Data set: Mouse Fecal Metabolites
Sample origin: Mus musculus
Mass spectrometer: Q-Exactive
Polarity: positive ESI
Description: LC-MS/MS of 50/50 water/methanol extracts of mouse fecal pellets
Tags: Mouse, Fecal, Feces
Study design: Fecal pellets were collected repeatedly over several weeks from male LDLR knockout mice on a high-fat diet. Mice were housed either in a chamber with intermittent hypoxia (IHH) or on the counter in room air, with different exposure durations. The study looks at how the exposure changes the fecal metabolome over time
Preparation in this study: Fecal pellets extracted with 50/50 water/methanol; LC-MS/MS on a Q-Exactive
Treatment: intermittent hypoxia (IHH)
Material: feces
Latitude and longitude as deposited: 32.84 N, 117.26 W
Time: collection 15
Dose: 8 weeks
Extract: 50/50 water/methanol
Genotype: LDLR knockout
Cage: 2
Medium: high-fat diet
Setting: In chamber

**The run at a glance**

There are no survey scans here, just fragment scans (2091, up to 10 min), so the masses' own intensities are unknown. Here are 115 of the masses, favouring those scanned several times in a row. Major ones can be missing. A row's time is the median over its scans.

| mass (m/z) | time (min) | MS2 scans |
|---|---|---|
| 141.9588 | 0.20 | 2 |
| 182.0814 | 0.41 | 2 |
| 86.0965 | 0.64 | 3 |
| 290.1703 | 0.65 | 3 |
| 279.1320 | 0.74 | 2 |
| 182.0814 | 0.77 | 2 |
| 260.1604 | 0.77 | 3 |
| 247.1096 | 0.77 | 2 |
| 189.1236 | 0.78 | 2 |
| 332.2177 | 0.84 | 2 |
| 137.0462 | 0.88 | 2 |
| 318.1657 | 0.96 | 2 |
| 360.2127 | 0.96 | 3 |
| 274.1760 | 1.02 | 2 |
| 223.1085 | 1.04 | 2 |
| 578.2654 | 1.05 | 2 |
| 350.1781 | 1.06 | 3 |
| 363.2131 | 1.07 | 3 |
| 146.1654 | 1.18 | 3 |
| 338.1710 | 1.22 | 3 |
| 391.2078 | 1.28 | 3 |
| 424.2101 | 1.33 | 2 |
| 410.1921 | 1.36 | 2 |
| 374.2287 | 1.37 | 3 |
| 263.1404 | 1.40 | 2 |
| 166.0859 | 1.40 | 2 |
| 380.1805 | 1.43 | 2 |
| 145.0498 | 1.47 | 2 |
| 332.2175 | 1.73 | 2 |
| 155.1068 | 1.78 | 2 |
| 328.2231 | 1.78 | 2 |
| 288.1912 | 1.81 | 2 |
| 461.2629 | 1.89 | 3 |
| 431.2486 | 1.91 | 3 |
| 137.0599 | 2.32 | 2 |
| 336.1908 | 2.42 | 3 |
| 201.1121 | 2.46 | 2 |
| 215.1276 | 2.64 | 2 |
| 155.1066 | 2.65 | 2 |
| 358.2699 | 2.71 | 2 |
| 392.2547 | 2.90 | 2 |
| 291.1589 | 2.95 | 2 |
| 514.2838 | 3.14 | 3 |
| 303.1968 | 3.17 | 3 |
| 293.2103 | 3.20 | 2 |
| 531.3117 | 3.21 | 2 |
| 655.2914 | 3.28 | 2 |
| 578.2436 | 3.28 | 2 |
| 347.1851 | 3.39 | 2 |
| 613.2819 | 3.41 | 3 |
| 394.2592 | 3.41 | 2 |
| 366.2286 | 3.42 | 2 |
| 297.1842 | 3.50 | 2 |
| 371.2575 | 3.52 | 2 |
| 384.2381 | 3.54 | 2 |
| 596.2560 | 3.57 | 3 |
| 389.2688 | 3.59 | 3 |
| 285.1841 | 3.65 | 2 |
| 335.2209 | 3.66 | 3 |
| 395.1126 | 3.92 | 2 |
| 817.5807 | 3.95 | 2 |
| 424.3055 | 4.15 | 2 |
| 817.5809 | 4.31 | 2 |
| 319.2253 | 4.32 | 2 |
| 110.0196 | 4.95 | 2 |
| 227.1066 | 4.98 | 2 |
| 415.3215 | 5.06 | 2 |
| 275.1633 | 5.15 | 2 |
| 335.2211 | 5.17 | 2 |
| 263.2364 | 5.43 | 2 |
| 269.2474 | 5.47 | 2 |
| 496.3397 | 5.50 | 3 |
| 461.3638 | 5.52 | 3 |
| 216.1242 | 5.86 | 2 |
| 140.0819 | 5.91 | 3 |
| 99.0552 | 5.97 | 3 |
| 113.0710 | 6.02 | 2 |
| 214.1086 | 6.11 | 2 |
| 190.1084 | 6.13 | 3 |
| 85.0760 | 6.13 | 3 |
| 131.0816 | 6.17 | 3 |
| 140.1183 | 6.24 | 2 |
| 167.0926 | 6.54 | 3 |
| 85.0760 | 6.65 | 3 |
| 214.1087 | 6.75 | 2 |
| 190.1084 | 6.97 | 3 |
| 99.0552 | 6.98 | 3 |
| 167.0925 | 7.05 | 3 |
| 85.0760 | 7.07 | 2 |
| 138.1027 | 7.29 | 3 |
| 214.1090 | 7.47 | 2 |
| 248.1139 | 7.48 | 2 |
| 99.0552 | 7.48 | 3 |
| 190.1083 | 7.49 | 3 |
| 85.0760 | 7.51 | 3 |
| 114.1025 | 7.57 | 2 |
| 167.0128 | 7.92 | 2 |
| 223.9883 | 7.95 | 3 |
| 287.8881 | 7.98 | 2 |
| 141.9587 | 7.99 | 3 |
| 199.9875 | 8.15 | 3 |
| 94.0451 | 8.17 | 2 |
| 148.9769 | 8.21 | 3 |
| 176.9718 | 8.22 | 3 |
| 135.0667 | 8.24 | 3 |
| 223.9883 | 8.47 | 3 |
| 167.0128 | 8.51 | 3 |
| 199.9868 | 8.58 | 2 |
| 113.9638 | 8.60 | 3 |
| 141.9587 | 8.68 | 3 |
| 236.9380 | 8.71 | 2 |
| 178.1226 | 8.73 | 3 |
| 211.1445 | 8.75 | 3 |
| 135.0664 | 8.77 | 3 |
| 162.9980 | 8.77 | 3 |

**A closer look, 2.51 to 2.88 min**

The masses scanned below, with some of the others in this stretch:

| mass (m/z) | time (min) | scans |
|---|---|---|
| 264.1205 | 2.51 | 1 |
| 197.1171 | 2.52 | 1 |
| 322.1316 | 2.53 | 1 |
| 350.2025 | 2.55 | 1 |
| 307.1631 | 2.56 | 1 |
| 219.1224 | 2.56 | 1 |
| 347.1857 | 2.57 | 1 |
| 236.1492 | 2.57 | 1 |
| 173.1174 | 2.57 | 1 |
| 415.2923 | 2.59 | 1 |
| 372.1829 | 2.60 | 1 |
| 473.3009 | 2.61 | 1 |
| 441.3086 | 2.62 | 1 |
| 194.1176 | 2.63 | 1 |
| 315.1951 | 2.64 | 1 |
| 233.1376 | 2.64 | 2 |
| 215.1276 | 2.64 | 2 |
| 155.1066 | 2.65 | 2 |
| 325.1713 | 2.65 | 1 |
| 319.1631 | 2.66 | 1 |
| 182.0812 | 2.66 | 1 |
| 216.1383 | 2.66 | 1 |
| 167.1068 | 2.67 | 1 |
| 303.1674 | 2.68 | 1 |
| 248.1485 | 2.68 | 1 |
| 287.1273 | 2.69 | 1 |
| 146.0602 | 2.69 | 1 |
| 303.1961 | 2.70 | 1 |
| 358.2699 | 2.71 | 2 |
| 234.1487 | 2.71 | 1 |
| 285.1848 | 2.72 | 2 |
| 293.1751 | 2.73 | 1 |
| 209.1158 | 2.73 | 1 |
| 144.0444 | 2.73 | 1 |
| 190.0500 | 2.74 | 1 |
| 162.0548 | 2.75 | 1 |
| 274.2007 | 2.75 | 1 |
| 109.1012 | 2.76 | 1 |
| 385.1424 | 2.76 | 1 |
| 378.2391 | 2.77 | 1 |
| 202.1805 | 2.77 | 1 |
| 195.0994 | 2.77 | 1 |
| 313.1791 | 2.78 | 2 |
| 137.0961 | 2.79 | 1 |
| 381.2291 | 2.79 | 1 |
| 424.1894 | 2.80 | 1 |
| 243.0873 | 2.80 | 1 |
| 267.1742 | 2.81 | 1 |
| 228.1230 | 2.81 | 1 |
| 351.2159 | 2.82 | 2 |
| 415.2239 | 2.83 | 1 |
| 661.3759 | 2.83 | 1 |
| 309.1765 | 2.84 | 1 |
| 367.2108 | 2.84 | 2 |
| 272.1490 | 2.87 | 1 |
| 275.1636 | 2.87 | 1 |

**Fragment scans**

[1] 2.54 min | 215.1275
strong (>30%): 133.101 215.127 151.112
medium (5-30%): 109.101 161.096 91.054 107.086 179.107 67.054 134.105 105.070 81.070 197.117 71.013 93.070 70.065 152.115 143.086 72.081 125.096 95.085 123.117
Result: Composition C11H19O4+; not identified further. (p = 1.00).
Peaks:
- 67.054 C5H7+
- 71.013 C3H3O2+
- 81.070 C6H9+
- 91.054 C7H7+
- 93.070 C7H9+
- 95.085 C7H11+
- 105.070 C8H9+
- 107.086 C8H11+
- 109.101 C8H13+
- 123.117 C9H15+ (loss of C2H4O4)
- 125.096 C8H13O+ (loss of C3H6O3)
- 133.101 C10H13+
- 143.086 C11H11+
- 151.112 C10H15O+ (loss of CH2O2 + H2O)
- 161.096 C11H13O+ (loss of 3 H2O)
- 179.107 C11H15O2+ (loss of 2 H2O)
- 197.117 C11H17O3+ (loss of H2O)
- 215.127 precursor

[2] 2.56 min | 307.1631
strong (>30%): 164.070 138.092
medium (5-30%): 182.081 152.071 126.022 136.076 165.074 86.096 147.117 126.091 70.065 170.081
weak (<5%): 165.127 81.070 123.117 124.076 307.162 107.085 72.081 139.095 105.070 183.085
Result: Composition C16H23N2O4+; not identified further. (p = 0.99).
Peaks:
- 70.065 C4H8N+
- 81.070 C6H9+
- 86.096 C5H12N+
- 123.117 C9H15+
- 126.091 C7H12NO+
- 136.076 C8H10NO+
- 138.092 C8H12NO+
- 147.117 C11H15+
- 152.071 C8H10NO2+
- 164.070 C9H10NO2+
- 165.127 C11H17O+
- 170.081 C8H12NO3+
- 182.081 C9H12NO3+

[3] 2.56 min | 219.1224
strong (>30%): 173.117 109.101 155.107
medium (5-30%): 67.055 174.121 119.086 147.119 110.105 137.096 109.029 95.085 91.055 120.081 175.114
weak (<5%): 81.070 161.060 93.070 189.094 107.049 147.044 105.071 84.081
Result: C10H19O5+; most likely C10H18O5 as [M+H]+. No structure assigned. (p = 0.96).
Peaks:
- 67.055 C5H7+
- 81.070 C6H9+
- 91.055 C7H7+
- 93.070 C7H9+
- 95.085 C7H11+
- 107.049 C7H7O+
- 109.029 C6H5O2+
- 109.101 C8H13+
- 119.086 C9H11+
- 137.096 C9H13O+
- 155.107 C9H15O2+ (loss of CH2O2 + H2O)
- 173.117 C9H17O3+ (loss of CH2O2)
Candidates for C10H18O5 [M+H]+, with the chance of each:
- 2-Hydroxydecanedioic acid, O=C(O)CCCCCCCC(O)C(=O)O (0.44)
- not listed (0.56)

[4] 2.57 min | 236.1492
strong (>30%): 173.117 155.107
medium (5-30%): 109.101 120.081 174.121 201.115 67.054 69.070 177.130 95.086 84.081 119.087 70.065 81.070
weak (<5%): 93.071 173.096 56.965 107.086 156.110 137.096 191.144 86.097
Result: Elutes with scan 3, and together they fit one molecule, C10H18O5, as [M+H]+ there and [M+NH4]+ here. So this ion is probably C10H22NO5+.
Peaks:
- 67.054 C5H7+
- 69.070 C5H9+
- 81.070 C6H9+
- 93.071 C7H9+
- 95.086 C7H11+
- 107.086 C8H11+
- 109.101 C8H13+
- 137.096 C9H13O+
- 155.107 C9H15O2+
- 173.117 C9H17O3+ (loss of CH5NO2)
Candidates for C10H18O5 [M+NH4]+, with the chance of each:
- 2-Hydroxydecanedioic acid, O=C(O)CCCCCCCC(O)C(=O)O (0.24)
- not listed (0.76)

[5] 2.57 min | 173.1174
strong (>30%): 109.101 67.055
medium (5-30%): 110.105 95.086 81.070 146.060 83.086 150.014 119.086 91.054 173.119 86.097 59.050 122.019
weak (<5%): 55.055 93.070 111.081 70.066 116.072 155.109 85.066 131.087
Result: Composition C9H17O3+; not identified further. May be an in-source fragment. (p = 1.00).
Peaks:
- 55.055 C4H7+
- 59.050 C3H7O+
- 67.055 C5H7+
- 81.070 C6H9+ (loss of C3H8O3)
- 83.086 C6H11+ (loss of C3H6O3)
- 91.054 C7H7+
- 93.070 C7H9+
- 95.086 C7H11+ (loss of C2H6O3)
- 109.101 C8H13+ (loss of CH2O2 + H2O)
- 119.086 C9H11+ (loss of 3 H2O)

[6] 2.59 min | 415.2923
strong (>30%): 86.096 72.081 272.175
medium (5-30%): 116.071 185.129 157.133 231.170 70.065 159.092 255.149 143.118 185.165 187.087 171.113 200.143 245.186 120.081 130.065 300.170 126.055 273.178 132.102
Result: C20H39N4O5+; most likely C20H38N4O5 as [M+H]+. No structure assigned. (p = 0.94).
Peaks:
- 70.065 C4H8N+
- 72.081 C4H10N+
- 86.096 C5H12N+
- 116.071 C5H10NO2+
- 120.081 C8H10N+
- 126.055 C6H8NO2+
- 130.065 C9H8N+
- 132.102 C6H14NO2+
- 143.118 C7H15N2O+
- 157.133 C8H17N2O+
- 159.092 C10H11N2+
- 171.113 C8H15N2O2+
- 185.129 C9H17N2O2+
- 185.165 C10H21N2O+
- 187.087 C11H11N2O+
- 200.143 C14H18N+
- 231.170 C11H23N2O3+
- 245.186 C12H25N2O3+

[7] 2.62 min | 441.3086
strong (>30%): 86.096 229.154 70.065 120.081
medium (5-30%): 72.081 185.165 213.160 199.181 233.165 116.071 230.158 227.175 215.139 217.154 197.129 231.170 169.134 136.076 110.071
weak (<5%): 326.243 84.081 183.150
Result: C22H41N4O5+; most likely C22H40N4O5 as [M+H]+. No structure assigned. (p = 0.97).
Peaks:
- 70.065 C4H8N+
- 72.081 C4H10N+
- 84.081 C5H10N+
- 86.096 C5H12N+
- 110.071 C5H8N3+
- 116.071 C5H10NO2+
- 120.081 C8H10N+
- 136.076 C8H10NO+
- 169.134 C9H17N2O+
- 185.165 C10H21N2O+
- 197.129 C10H17N2O2+
- 199.181 C11H23N2O+
- 213.160 C11H21N2O2+
- 215.139 C10H19N2O3+
- 217.154 C10H21N2O3+
- 227.175 C12H23N2O2+
- 229.154 C11H21N2O3+
- 231.170 C11H23N2O3+
- 233.165 C14H21N2O+
- 326.243 C17H32N3O3+

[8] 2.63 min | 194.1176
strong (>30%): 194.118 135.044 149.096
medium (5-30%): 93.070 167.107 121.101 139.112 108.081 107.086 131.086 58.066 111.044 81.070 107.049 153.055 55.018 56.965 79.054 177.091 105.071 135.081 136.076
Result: Composition C11H16NO2+; not identified further. (p = 0.98).
Peaks:
- 55.018 C3H3O+
- 58.066 C3H8N+
- 79.054 C6H7+
- 81.070 C6H9+
- 93.070 C7H9+
- 105.071 C8H9+ (loss of C3H7NO2)
- 107.049 C7H7O+ (loss of C4H9NO)
- 107.086 C8H11+ (loss of C3H5NO2)
- 108.081 C7H10N+ (loss of C4H6O2)
- 111.044 C6H7O2+ (loss of C5H9N)
- 121.101 C9H13+ (loss of C2H3NO2)
- 131.086 C10H11+ (loss of CH5NO2)
- 135.044 C8H7O2+ (loss of C3H9N)
- 135.081 C9H11O+ (loss of C2H5NO)
- 136.076 C8H10NO+ (loss of C3H6O)
- 139.112 C9H15O+ (loss of C2HNO)
- 149.096 C10H13O+ (loss of CH3NO)
- 167.107 C10H15O2+ (loss of HCN)
- 177.091 C11H13O2+ (loss of NH3)
- 194.118 precursor

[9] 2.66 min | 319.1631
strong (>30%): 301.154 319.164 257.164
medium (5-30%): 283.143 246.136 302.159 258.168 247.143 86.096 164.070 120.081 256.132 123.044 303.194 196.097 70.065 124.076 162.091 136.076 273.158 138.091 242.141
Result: C17H23N2O4+; most likely C17H22N2O4 as [M+H]+. No structure assigned. (p = 0.91).
Peaks:
- 70.065 C4H8N+
- 86.096 C5H12N+
- 120.081 C8H10N+
- 123.044 C7H7O2+
- 124.076 C7H10NO+
- 136.076 C8H10NO+
- 138.091 C8H12NO+
- 162.091 C10H12NO+
- 164.070 C9H10NO2+
- 196.097 C10H14NO3+
- 247.143 C14H19N2O2+ (loss of C3H4O2)
- 256.132 C16H18NO2+ (loss of CH5NO2)
- 257.164 C16H21N2O+ (loss of CH2O3)
- 273.158 C16H21N2O2+ (loss of CH2O2)
- 283.143 C17H19N2O2+ (loss of 2 H2O)
- 301.154 C17H21N2O3+ (loss of H2O)
- 319.164 precursor

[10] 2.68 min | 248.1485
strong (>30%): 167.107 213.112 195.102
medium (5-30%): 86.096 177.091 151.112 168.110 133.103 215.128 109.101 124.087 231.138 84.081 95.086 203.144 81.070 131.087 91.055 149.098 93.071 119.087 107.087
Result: Composition C11H22NO5+; not identified further. (p = 1.00).
Peaks:
- 81.070 C6H9+
- 91.055 C7H7+
- 93.071 C7H9+
- 95.086 C7H11+
- 109.101 C8H13+
- 151.112 C10H15O+
- 167.107 C10H15O2+
- 177.091 C11H13O2+
- 195.102 C11H15O3+ (loss of 2 H2O + NH3)
- 213.112 C11H17O4+ (loss of H2O + NH3)

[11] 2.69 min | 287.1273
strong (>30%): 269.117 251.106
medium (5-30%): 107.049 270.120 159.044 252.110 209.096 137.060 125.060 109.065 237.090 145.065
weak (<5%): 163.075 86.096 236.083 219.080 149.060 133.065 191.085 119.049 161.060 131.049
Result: C17H19O4+; most likely C17H18O4 as [M+H]+. No structure assigned. (p = 0.85).
Peaks:
- 107.049 C7H7O+
- 109.065 C7H9O+
- 125.060 C7H9O2+
- 137.060 C8H9O2+
- 145.065 C10H9O+
- 149.060 C9H9O2+
- 159.044 C10H7O2+
- 163.075 C10H11O2+
- 209.096 C15H13O+ (loss of C2H6O3)
- 219.080 C16H11O+
- 237.090 C16H13O2+
- 251.106 C17H15O2+ (loss of 2 H2O)
- 269.117 C17H17O3+ (loss of H2O)

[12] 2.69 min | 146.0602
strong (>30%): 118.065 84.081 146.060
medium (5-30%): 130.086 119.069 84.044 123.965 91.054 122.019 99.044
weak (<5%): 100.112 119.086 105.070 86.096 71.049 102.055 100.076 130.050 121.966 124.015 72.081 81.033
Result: Composition C9H8NO+; not identified further. (p = 0.98).
Peaks:
- 91.054 C7H7+ (loss of C2HNO)
- 118.065 C8H8N+ (loss of CO)
- 146.060 precursor

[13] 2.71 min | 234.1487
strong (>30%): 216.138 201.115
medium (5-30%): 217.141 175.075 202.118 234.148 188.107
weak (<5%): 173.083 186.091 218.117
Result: Composition C14H20NO2+; not identified further. (p = 1.00).
Peaks:
- 175.075 C11H11O2+ (loss of C3H9N)
- 188.107 C12H14NO+ (loss of C2H6O)
- 216.138 C14H18NO+ (loss of H2O)
- 234.148 precursor

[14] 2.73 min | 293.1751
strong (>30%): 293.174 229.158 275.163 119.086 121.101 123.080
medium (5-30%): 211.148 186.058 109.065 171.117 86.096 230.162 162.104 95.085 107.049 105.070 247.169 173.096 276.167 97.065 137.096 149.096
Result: Best formula C17H24O4 as [M+H]+; not identified further.
Peaks:
- 95.085 C7H11+
- 97.065 C6H9O+
- 105.070 C8H9+
- 107.049 C7H7O+
- 109.065 C7H9O+
- 119.086 C9H11+
- 121.101 C9H13+
- 123.080 C8H11O+
- 137.096 C9H13O+
- 149.096 C10H13O+
- 171.117 C13H15+
- 173.096 C12H13O+
- 211.148 C16H19+
- 229.158 C16H21O+ (loss of CH2O2 + H2O)
- 247.169 C16H23O2+ (loss of CH2O2)
- 275.163 C17H23O3+ (loss of H2O)
- 293.174 precursor

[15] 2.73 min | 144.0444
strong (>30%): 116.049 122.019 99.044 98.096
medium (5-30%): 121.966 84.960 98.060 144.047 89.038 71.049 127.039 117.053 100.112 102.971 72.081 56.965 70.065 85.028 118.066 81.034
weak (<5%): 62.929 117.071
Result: Ion formula probably C9H6NO+. May be an in-source fragment. Some main peaks are unassigned, so the spectrum may be mixed.

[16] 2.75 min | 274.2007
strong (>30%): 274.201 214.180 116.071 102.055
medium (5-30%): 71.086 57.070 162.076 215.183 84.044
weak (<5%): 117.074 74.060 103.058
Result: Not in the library, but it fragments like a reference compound (CCCCCCCCNC(CC(=O)O)C(=O)O) offset by +28.0313 = +C2H4. (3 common, 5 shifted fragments) So [M+H]+ of C14H27NO4. The scaffold is a hypothesis.
Peaks:
- 57.070 C4H9+
- 71.086 C5H11+
- 84.044 C4H6NO+
- 102.055 C4H8NO2+
- 116.071 C5H10NO2+
- 162.076 C6H12NO4+
- 214.180 C12H24NO2+ (loss of C2H4O2)
- 274.201 precursor

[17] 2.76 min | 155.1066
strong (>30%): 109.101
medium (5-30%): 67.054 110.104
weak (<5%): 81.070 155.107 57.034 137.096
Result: C9H15O2+; most likely C9H14O2 as [M+H]+. No structure assigned. (p = 0.94).
Peaks:
- 67.054 C5H7+ (loss of C4H8O2)
- 81.070 C6H9+ (loss of C3H6O2)
- 109.101 C8H13+ (loss of CH2O2)
- 155.107 precursor
Candidates for C9H14O2 [M+H]+, with the chance of each:
- 2-nonen-4-olide, CCCCCC1C=CC(=O)O1 (0.43)
- 2-butan-2-yl-2,3-dihydropyran-6-one, CCC(C)C1CC=CC(=O)O1 (0.05)
- 2-butyl-3-methyl-2H-furan-5-one, CCCCC1OC(=O)C=C1C (0.03)
- not listed (0.49)

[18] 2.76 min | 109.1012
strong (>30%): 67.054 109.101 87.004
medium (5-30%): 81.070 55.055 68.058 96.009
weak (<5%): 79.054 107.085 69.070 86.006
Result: Composition C8H13+; not identified further. (p = 1.00).
Peaks:
- 55.055 C4H7+ (loss of C4H6)
- 67.054 C5H7+ (loss of C3H6)
- 79.054 C6H7+ (loss of C2H6)
- 81.070 C6H9+ (loss of C2H4)
- 109.101 precursor

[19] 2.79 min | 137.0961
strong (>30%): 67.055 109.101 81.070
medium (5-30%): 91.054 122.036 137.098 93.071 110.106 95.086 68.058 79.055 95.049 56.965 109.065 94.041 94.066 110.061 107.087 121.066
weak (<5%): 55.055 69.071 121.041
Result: Composition C9H13O+; not identified further. (p = 1.00).
Peaks:
- 55.055 C4H7+ (loss of C5H6O)
- 67.055 C5H7+ (loss of C4H6O)
- 69.071 C5H9+ (loss of C4H4O)
- 79.055 C6H7+ (loss of C3H6O)
- 81.070 C6H9+ (loss of C3H4O)
- 91.054 C7H7+ (loss of C2H6O)
- 93.071 C7H9+ (loss of C2H4O)
- 95.049 C6H7O+ (loss of C3H6)
- 95.086 C7H11+ (loss of C2H2O)
- 107.087 C8H11+ (loss of CH2O)
- 109.065 C7H9O+ (loss of C2H4)
- 109.101 C8H13+ (loss of CO)
- 121.066 C8H9O+ (loss of CH4)

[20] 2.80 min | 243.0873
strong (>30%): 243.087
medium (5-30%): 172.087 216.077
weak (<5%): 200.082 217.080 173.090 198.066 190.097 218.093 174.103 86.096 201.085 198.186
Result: Neutral formula C12H10N4O2 ([M+H]+); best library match lumichrome, SMILES Cc1cc2nc3[nH]c(=O)[nH]c(=O)c3nc2cc1C.
Peaks:
- 172.087 C10H10N3+ (loss of C2HNO2)
- 198.066 C11H8N3O+ (loss of CH3NO)
- 200.082 C11H10N3O+ (loss of HNCO)
- 216.077 C11H10N3O2+ (loss of HCN)
- 243.087 precursor

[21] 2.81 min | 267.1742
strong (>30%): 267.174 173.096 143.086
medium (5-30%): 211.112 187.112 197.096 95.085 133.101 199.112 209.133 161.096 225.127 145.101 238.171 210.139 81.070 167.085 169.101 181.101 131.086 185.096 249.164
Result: Composition C19H23O+; not identified further. (p = 0.99).
Peaks:
- 81.070 C6H9+
- 95.085 C7H11+
- 131.086 C10H11+
- 133.101 C10H13+
- 143.086 C11H11+
- 145.101 C11H13+
- 161.096 C11H13O+
- 167.085 C13H11+
- 169.101 C13H13+ (loss of C6H10O)
- 173.096 C12H13O+ (loss of C7H10)
- 181.101 C14H13+ (loss of C5H10O)
- 185.096 C13H13O+ (loss of C6H10)
- 187.112 C13H15O+ (loss of C6H8)
- 197.096 C14H13O+ (loss of C5H10)
- 199.112 C14H15O+ (loss of C5H8)
- 209.133 C16H17+ (loss of C3H6O)
- 211.112 C15H15O+ (loss of C4H8)
- 225.127 C16H17O+ (loss of C3H6)
- 249.164 C19H21+ (loss of H2O)
- 267.174 precursor

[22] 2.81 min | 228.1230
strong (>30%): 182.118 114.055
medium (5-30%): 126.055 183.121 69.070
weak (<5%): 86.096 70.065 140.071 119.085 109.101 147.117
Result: C11H18NO4+; most likely C11H17NO4 as [M+H]+. No structure assigned. (p = 0.98). Class: Carboxylic acids and derivatives.
Peaks:
- 69.070 C5H9+
- 114.055 C5H8NO2+
- 126.055 C6H8NO2+
- 182.118 C10H16NO2+ (loss of CH2O2)
Candidates for C11H17NO4 [M+H]+, with the chance of each:
- 2-(2,6-dioxopiperidin-1-yl)-4-methylpentanoic acid, CC(C)CC(C(=O)O)N1C(=O)CCCC1=O (0.15)
- 2-(2,6-dioxopiperidin-1-yl)-3-methylpentanoic acid, CCC(C)C(C(=O)O)N1C(=O)CCCC1=O (0.14)
- 2-(2,6-dioxopiperidin-1-yl)hexanoic acid, CCCCC(C(=O)O)N1C(=O)CCCC1=O (0.08)
- not listed (0.63)

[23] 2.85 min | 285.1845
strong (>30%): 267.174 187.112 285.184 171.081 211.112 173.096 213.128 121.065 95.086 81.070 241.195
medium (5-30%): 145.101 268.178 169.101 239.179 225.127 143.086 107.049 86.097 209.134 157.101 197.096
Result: The ion is best explained as C19H25O2+.
Peaks:
- 81.070 C6H9+
- 95.086 C7H11+
- 107.049 C7H7O+
- 121.065 C8H9O+
- 143.086 C11H11+
- 145.101 C11H13+
- 157.101 C12H13+
- 169.101 C13H13+
- 171.081 C12H11O+
- 173.096 C12H13O+
- 187.112 C13H15O+ (loss of C6H10O)
- 197.096 C14H13O+ (loss of C5H12O)
- 209.134 C16H17+ (loss of C3H8O2)
- 211.112 C15H15O+ (loss of C4H10O)
- 213.128 C15H17O+ (loss of C4H8O)
- 225.127 C16H17O+ (loss of C3H8O)
- 239.179 C18H23+ (loss of CH2O2)
- 241.195 C18H25+ (loss of CO2)
- 267.174 C19H23O+ (loss of H2O)
- 285.184 precursor

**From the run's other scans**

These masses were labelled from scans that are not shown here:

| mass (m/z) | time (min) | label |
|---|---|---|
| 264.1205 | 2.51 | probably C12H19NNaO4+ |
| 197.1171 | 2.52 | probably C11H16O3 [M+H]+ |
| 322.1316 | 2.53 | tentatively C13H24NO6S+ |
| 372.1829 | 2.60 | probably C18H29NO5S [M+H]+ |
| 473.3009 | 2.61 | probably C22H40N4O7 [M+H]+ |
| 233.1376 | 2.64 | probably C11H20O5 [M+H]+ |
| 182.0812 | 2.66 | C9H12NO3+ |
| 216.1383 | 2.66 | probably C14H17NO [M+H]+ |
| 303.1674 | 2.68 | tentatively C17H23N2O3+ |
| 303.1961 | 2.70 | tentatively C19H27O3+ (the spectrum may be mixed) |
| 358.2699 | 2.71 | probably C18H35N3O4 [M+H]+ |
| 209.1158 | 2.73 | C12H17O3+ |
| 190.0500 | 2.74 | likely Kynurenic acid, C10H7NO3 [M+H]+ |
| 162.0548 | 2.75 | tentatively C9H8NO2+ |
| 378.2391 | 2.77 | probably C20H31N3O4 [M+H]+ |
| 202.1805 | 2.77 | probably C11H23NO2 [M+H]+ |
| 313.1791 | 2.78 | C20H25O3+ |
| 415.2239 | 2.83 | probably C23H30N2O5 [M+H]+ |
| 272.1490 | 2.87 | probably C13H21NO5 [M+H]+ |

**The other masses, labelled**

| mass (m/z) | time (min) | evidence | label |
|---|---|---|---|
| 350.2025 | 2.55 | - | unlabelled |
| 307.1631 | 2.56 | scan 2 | C16H23N2O4+ |
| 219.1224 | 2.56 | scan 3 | probably C10H18O5 [M+H]+ |
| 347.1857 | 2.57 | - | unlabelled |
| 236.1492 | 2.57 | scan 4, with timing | probably [M+NH4]+ of the molecule that gives 219.1224 (C10H18O5) |
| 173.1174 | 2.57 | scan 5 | C9H17O3+ |
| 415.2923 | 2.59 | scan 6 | probably C20H38N4O5 [M+H]+ |
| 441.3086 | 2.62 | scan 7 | probably C22H40N4O5 [M+H]+ |
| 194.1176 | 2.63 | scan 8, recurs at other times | C11H16NO2+ (perhaps background, or a peak's tail) |
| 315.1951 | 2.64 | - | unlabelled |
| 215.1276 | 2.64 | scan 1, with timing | probably [M+H-H2O]+ of the molecule that gives 233.1376 (C11H20O5) |
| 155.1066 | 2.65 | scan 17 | probably C9H14O2 [M+H]+ |
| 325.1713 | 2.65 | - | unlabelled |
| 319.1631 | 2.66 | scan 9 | probably C17H22N2O4 [M+H]+ |
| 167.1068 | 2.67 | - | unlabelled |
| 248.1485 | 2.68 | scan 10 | C11H22NO5+ |
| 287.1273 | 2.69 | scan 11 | probably C17H18O4 [M+H]+ |
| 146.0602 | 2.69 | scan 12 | C9H8NO+ |
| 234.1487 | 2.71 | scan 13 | C14H20NO2+ |
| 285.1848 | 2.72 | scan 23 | C19H25O2+ |
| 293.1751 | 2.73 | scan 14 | probably C17H24O4 [M+H]+ |
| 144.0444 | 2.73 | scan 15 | tentatively C9H6NO+ (the spectrum may be mixed) |
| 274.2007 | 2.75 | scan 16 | probably C14H27NO4 [M+H]+ |
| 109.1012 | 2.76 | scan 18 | C8H13+ |
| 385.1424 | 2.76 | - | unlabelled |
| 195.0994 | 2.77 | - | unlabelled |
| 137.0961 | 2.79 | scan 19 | C9H13O+ |
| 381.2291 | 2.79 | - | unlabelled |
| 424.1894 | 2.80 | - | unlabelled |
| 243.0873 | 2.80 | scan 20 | putatively lumichrome, C12H10N4O2 [M+H]+ |
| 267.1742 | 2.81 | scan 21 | C19H23O+ |
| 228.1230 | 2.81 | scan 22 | probably C11H17NO4 [M+H]+ |
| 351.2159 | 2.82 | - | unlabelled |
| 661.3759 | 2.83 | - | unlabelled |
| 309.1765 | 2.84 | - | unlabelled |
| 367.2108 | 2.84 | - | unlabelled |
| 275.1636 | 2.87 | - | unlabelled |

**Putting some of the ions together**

- At 2.56 min, 2 masses probably come from one molecule, C10H18O5: 219.1224 [M+H]+ and 236.1492 [M+NH4]+.
- At 2.64 min, 2 masses probably come from one molecule, C11H20O5: 233.1376 [M+H]+ and 215.1276 [M+H-H2O]+.